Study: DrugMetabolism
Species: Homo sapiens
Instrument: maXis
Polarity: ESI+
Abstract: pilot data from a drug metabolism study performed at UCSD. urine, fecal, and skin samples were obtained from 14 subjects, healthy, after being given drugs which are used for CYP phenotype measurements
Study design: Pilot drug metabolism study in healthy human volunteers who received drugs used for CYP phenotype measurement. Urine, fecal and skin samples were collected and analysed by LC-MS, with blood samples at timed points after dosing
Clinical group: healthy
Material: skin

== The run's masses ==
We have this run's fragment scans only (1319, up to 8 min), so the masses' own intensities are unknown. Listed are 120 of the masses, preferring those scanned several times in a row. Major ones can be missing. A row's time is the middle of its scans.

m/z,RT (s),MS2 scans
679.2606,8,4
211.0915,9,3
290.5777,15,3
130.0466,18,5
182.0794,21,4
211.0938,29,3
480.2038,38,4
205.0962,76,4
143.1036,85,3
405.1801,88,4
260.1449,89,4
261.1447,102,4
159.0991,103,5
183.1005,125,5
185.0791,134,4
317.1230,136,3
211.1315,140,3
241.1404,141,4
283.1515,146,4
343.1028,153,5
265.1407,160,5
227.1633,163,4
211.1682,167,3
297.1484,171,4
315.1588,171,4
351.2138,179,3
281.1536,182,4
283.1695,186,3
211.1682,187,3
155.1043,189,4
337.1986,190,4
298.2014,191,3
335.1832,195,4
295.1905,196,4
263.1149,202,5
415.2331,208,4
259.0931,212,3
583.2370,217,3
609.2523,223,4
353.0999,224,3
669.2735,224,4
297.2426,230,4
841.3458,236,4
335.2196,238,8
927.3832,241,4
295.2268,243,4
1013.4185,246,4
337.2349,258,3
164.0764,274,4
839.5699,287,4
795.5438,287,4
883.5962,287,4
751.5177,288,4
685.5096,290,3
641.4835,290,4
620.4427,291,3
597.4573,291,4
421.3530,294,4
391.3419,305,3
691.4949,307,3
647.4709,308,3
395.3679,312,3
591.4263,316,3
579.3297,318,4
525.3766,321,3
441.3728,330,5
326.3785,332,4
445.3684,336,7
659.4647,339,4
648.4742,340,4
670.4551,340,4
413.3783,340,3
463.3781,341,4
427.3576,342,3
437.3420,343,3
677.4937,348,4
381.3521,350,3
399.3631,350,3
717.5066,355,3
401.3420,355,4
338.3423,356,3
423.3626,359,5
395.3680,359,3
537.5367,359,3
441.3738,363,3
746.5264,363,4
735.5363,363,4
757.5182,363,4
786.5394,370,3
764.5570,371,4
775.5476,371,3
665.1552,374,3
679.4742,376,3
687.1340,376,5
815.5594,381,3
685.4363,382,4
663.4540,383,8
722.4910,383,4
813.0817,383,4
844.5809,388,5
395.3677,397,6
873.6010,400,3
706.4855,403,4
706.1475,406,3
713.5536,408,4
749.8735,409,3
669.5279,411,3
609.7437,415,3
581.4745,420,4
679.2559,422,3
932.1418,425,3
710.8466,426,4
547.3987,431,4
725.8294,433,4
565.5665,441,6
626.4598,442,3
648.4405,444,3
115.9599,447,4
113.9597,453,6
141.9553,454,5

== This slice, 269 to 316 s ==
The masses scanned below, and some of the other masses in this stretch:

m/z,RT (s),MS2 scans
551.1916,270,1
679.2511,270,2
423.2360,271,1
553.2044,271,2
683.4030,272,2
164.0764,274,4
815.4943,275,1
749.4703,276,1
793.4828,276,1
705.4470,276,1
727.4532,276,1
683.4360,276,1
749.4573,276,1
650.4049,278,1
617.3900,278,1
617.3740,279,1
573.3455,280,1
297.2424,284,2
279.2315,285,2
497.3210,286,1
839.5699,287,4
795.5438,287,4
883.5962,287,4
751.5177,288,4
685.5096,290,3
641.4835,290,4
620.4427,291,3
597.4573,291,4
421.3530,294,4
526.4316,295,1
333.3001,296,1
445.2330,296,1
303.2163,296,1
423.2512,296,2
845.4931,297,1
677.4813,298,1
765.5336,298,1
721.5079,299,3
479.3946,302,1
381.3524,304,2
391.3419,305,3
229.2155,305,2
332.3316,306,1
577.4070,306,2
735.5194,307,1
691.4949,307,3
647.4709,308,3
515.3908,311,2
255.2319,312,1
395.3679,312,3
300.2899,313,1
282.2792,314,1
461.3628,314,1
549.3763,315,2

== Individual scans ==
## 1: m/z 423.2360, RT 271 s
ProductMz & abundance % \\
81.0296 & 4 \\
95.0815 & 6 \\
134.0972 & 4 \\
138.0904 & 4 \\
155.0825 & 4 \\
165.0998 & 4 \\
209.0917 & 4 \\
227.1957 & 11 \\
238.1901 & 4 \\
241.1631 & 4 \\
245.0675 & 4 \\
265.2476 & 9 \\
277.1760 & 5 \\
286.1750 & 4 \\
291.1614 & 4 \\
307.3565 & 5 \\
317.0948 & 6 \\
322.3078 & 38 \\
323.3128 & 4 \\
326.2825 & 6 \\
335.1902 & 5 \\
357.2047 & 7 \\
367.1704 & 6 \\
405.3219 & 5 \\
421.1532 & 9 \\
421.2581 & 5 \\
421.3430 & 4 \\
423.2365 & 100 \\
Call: Losses from the precursor: C4H8 to 367.1704, C6H10O4 to 277.1760.

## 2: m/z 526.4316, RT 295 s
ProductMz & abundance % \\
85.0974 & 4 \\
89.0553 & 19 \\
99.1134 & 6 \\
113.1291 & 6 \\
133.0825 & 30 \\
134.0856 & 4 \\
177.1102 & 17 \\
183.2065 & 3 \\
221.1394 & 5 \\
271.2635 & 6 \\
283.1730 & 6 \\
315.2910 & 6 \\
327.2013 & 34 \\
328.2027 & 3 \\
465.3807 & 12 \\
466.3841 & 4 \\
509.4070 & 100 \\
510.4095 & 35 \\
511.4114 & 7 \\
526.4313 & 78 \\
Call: C27H60NO8+; most likely C27H56O8 as [M+NH4]+. No structure assigned. Likely class: Organooxygen compounds. A better scan would help confirm this.
Possible structures for C27H56O8 [M+NH4]+ (probability): CCCCCCCCCCCCCOCCOCCOCCOCCOCCOCCOCCO (0.19); CC(C)CCCCCCCCCCOCCOCCOCCOCCOCCOCCOCCO (0.12); none of these (0.69)
Annotated peaks: 526.4313 = precursor; 509.4070 = C27H57O8+ (NH3 lost); 465.3807 = C25H53O7+ (C2H7NO lost); 327.2013 = C14H31O8+; 283.1730 = C12H27O7+; 271.2635 = C17H35O2+

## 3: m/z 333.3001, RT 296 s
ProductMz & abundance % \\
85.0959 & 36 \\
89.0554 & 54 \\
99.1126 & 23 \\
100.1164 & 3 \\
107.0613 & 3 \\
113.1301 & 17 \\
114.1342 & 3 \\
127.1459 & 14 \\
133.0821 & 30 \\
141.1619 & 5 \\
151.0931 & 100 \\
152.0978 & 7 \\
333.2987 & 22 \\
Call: Best ion formula, uncertain: C19H41O4+. A better scan would help confirm this. Some main peaks are unassigned, so the spectrum may be mixed.

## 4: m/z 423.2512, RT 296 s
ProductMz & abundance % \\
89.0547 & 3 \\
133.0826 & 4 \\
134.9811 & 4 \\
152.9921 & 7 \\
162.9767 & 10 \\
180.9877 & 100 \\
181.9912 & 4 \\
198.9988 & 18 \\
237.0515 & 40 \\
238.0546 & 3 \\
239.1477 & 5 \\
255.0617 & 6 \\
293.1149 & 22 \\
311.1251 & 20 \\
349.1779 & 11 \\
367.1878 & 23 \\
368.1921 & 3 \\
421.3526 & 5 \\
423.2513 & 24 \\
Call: [M+H]+ of C20H39O7P, probably dibutyl 2-dibutoxyphosphorylbutanedioate, CCCCOC(=O)CC(C(=O)OCCCC)P(=O)(OCCCC)OCCCC.
Possible structures for C20H39O7P [M+H]+ (probability): dibutyl 2-dibutoxyphosphorylbutanedioate, CCCCOC(=O)CC(C(=O)OCCCC)P(=O)(OCCCC)OCCCC (0.76); none of these (0.24)
Annotated peaks: 423.2513 = precursor; 367.1878 = C16H32O7P+ (C4H8 lost); 349.1779 = C16H30O6P+ (C4H10O lost); 311.1251 = C12H24O7P+; 293.1149 = C12H22O6P+; 255.0617 = C8H16O7P+; 237.0515 = C8H14O6P+; 198.9988 = C4H8O7P+; 180.9877 = C4H6O6P+; 162.9767 = C4H4O5P+

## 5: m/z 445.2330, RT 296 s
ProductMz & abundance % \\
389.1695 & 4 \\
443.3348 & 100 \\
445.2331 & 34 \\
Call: Comes out with scan 4, and together they fit one molecule, C20H39O7P, as [M+H]+ there and [M+Na]+ here. The ion is then C20H39NaO7P+.

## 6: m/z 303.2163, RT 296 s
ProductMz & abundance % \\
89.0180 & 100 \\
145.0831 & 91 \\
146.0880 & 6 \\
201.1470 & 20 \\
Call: Ion formula C16H31O5+; adduct and structure open. A better scan would help confirm this. Some main peaks are unassigned, so the spectrum may be mixed.

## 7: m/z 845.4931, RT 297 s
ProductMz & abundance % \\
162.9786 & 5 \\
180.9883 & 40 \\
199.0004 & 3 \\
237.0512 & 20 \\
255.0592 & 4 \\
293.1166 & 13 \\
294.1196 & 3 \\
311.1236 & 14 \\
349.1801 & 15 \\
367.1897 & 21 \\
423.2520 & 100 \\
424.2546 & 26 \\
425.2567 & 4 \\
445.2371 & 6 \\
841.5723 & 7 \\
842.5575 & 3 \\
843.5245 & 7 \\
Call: Appears at about the same time as scan 4, and together they fit one molecule, C20H39O7P, as [M+H]+ there and [2M+H]+ here. The ion is then C40H79O14P2+.
Annotated peaks: 180.9883 = C4H6O6P+; 162.9786 = C4H4O5P+

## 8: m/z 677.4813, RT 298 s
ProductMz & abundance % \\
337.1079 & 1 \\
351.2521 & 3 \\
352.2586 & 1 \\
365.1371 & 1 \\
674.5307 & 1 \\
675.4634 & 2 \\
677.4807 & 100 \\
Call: C34H70NaO11+; most likely C34H70O11 as [M+Na]+. No structure assigned. Likely class: Organooxygen compounds. Another ion of the same compound would help confirm this.

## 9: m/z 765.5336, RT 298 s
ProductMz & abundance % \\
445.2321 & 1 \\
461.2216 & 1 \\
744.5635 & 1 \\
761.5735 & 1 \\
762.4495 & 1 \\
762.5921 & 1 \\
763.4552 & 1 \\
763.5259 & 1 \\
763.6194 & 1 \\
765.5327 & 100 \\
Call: Best ion formula, uncertain: C42H79NaO8P+. Another ion of the same compound would help confirm this.

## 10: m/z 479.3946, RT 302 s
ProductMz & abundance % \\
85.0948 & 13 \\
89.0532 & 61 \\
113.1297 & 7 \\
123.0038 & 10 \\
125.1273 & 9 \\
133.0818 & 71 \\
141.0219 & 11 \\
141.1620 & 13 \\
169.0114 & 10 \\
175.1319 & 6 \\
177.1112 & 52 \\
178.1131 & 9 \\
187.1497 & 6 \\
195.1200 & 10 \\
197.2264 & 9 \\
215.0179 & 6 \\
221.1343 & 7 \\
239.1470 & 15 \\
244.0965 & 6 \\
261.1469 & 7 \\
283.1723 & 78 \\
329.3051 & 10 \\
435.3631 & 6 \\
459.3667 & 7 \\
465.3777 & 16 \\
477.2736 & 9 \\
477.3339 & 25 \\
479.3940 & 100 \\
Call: Best ion formula, uncertain: C26H55O7+.

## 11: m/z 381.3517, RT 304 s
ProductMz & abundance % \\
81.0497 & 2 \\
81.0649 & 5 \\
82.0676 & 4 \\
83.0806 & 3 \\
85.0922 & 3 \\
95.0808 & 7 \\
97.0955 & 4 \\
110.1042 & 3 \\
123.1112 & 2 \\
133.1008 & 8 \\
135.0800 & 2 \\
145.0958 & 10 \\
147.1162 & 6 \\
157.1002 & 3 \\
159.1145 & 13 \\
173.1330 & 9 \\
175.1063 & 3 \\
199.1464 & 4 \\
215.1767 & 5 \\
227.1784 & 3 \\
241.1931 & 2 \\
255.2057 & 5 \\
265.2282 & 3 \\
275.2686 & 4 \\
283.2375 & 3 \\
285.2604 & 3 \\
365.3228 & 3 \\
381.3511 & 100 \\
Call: Best ion formula, uncertain: C28H45+.

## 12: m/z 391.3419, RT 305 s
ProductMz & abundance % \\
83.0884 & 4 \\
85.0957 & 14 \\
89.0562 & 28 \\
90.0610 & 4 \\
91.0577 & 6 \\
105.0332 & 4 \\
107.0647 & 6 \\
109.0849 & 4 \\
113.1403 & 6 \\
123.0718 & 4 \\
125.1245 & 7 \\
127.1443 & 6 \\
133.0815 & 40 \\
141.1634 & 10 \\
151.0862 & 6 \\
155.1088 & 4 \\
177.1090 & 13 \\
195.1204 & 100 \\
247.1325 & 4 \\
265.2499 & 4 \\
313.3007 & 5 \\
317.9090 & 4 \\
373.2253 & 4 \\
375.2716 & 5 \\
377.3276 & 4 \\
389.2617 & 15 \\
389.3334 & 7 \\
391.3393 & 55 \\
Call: Best ion formula, uncertain: C22H47O5+.

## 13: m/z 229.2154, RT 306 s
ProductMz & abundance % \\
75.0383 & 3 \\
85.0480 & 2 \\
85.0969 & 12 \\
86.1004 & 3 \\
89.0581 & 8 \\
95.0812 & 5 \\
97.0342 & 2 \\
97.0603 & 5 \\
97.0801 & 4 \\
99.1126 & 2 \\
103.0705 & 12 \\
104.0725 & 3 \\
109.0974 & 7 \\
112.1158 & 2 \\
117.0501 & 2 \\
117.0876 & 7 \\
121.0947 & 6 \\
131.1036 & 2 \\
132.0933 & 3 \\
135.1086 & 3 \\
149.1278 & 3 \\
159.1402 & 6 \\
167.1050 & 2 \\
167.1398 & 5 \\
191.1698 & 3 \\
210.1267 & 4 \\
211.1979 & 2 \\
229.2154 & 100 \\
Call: Best ion formula, uncertain: C14H29O2+.

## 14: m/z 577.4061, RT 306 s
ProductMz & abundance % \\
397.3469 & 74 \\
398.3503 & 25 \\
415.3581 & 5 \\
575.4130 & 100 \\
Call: Best ion formula, uncertain: C34H57O7+. A better scan would help confirm this.

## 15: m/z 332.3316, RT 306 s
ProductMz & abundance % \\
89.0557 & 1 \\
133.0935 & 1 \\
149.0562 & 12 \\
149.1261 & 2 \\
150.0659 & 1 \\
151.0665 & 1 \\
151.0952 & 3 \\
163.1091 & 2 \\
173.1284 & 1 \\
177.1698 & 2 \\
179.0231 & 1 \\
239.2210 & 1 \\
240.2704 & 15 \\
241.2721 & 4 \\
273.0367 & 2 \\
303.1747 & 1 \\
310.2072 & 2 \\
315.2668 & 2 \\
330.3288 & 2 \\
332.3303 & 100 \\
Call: Best ion formula, uncertain: C23H42N+.

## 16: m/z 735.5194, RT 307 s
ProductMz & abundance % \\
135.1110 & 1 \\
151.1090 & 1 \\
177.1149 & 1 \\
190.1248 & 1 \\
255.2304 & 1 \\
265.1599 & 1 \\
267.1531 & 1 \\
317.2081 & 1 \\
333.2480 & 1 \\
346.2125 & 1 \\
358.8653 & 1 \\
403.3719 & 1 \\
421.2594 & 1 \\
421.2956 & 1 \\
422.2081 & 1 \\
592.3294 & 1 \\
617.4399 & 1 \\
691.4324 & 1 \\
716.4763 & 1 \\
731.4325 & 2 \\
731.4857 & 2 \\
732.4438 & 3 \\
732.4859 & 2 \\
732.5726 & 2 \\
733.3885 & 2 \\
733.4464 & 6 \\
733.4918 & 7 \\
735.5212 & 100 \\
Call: Best ion formula, uncertain: C37H76NaO12+. Another ion of the same compound would help confirm this.

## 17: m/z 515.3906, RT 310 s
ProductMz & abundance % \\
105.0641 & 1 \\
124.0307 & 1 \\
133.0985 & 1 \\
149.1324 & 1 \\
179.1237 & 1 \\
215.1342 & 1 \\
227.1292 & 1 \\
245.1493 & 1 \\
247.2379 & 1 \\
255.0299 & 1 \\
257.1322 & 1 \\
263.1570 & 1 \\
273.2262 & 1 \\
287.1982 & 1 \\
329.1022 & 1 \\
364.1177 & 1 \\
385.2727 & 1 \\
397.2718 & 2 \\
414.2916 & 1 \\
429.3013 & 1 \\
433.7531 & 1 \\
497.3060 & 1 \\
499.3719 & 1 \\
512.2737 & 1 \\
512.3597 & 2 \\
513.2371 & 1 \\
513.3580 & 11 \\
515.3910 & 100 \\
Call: Fragments with one fitting formula: 149.1324 C11H17+, 105.0641 C3H9N2O2+.

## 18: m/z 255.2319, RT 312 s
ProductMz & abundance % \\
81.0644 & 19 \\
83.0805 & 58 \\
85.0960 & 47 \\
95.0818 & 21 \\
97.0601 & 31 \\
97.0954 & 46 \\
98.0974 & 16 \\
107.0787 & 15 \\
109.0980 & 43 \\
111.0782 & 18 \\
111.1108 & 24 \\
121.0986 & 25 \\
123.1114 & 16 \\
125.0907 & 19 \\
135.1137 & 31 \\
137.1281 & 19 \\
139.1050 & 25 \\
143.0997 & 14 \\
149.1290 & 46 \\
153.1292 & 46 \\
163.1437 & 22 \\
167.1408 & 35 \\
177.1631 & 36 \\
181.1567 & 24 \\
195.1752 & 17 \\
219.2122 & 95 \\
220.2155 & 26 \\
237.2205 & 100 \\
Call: Ion formula C16H31O2+; adduct and structure open. A better scan would help confirm this. Some main peaks are unassigned, so the spectrum may be mixed.

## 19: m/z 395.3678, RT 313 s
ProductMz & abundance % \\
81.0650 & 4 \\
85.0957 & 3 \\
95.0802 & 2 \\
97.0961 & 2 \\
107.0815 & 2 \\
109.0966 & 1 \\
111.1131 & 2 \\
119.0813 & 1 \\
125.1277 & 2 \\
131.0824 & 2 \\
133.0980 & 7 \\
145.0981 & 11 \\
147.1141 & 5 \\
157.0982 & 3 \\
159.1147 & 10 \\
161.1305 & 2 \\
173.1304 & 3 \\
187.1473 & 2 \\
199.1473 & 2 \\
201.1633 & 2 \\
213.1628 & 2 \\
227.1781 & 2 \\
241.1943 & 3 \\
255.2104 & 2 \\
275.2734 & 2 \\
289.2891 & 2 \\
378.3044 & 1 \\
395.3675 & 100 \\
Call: Best ion formula, uncertain: C29H47+.

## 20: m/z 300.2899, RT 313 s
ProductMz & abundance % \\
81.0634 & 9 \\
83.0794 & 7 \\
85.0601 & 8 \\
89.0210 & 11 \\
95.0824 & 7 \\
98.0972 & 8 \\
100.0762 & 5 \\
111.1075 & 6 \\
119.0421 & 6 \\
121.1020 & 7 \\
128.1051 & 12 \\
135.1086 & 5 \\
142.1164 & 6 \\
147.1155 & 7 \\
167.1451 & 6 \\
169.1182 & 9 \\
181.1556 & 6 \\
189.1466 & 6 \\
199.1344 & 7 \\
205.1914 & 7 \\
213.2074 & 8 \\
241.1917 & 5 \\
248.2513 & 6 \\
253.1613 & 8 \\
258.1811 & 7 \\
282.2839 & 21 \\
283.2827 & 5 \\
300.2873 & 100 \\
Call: Best ion formula, uncertain: C18H38NO2+.

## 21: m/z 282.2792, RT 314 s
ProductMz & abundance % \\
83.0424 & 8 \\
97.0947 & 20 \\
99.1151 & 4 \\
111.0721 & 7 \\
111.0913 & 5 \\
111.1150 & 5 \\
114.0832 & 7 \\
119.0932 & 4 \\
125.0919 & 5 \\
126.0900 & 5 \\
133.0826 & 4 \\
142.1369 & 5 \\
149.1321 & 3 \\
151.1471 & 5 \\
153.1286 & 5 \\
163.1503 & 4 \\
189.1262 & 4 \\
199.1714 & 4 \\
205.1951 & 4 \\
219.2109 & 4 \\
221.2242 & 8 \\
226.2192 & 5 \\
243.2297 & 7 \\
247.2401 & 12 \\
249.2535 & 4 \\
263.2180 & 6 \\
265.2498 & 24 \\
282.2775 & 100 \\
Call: C18H36NO+; most likely C18H35NO as [M+H]+. No structure assigned.

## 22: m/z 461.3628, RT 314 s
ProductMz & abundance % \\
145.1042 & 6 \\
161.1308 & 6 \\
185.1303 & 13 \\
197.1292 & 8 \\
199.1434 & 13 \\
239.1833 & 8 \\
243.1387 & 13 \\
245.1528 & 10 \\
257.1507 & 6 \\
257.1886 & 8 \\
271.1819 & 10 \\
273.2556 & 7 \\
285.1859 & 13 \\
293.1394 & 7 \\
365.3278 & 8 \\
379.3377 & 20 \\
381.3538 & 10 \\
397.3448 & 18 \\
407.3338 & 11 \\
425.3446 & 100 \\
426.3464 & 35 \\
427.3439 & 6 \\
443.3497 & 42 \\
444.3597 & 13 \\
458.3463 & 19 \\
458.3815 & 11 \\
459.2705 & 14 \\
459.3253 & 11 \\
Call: Best ion formula, uncertain: C29H49O4+.

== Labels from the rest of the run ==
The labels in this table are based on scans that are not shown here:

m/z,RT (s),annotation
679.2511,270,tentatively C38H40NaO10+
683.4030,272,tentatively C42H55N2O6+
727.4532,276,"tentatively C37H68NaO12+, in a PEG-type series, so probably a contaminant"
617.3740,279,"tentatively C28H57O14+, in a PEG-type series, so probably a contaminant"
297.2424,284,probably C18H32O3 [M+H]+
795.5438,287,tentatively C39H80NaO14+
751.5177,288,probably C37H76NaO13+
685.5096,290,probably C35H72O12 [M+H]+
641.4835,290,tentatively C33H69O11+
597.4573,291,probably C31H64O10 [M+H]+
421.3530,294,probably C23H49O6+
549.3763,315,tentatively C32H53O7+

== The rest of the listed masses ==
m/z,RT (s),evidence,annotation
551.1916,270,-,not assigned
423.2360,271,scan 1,not assigned
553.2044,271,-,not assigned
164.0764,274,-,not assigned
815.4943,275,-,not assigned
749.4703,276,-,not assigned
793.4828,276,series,"likely an ethoxylated polymer, in a series 44.026 Da apart in neutral mass"
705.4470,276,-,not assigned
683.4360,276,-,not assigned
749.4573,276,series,"likely an ethoxylated polymer, in a series 44.026 Da apart in neutral mass"
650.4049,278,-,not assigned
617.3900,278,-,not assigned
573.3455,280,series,"likely an ethoxylated polymer, in a series 44.026 Da apart in neutral mass"
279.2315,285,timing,probably [M+H-H2O]+ of the molecule that gives 297.2424 (C18H32O3)
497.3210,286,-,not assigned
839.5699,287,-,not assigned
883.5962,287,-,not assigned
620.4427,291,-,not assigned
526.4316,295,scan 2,probably C27H56O8 [M+NH4]+
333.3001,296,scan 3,tentatively C19H41O4+ (the spectrum may be mixed)
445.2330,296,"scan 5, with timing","probably [M+Na]+ of the molecule that gives 423.2512 (likely dibutyl 2-dibutoxyphosphorylbutanedioate), usually a lab contaminant"
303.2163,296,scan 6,probably C16H31O5+ (the spectrum may be mixed)
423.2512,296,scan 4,"likely dibutyl 2-dibutoxyphosphorylbutanedioate, C20H39O7P [M+H]+, usually a lab contaminant"
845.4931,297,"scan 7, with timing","probably [2M+H]+ of the molecule that gives 423.2512 (likely dibutyl 2-dibutoxyphosphorylbutanedioate), usually a lab contaminant"
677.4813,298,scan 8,probably C34H70O11 [M+Na]+
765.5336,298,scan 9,tentatively C42H79NaO8P+
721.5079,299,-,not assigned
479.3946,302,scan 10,tentatively C26H55O7+
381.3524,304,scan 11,tentatively C28H45+
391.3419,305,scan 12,tentatively C22H47O5+
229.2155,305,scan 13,tentatively C14H29O2+
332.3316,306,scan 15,tentatively C23H42N+
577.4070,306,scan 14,tentatively C34H57O7+
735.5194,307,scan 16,tentatively C37H76NaO12+
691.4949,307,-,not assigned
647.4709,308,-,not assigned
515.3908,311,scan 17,not assigned
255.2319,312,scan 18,probably C16H31O2+ (the spectrum may be mixed)
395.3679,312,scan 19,tentatively C29H47+
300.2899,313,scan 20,tentatively C18H38NO2+
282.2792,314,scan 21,probably C18H35NO [M+H]+
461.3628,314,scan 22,tentatively C29H49O4+

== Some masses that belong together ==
- At 284 s, 2 masses probably come from one molecule, C18H32O3: 297.2424 [M+H]+ and 279.2315 [M+H-H2O]+.
- At 296 s, 3 masses probably come from one molecule, likely dibutyl 2-dibutoxyphosphorylbutanedioate (C20H39O7P), usually a lab contaminant: 423.2512 [M+H]+, 445.2330 [M+Na]+ and 845.4931 [2M+H]+.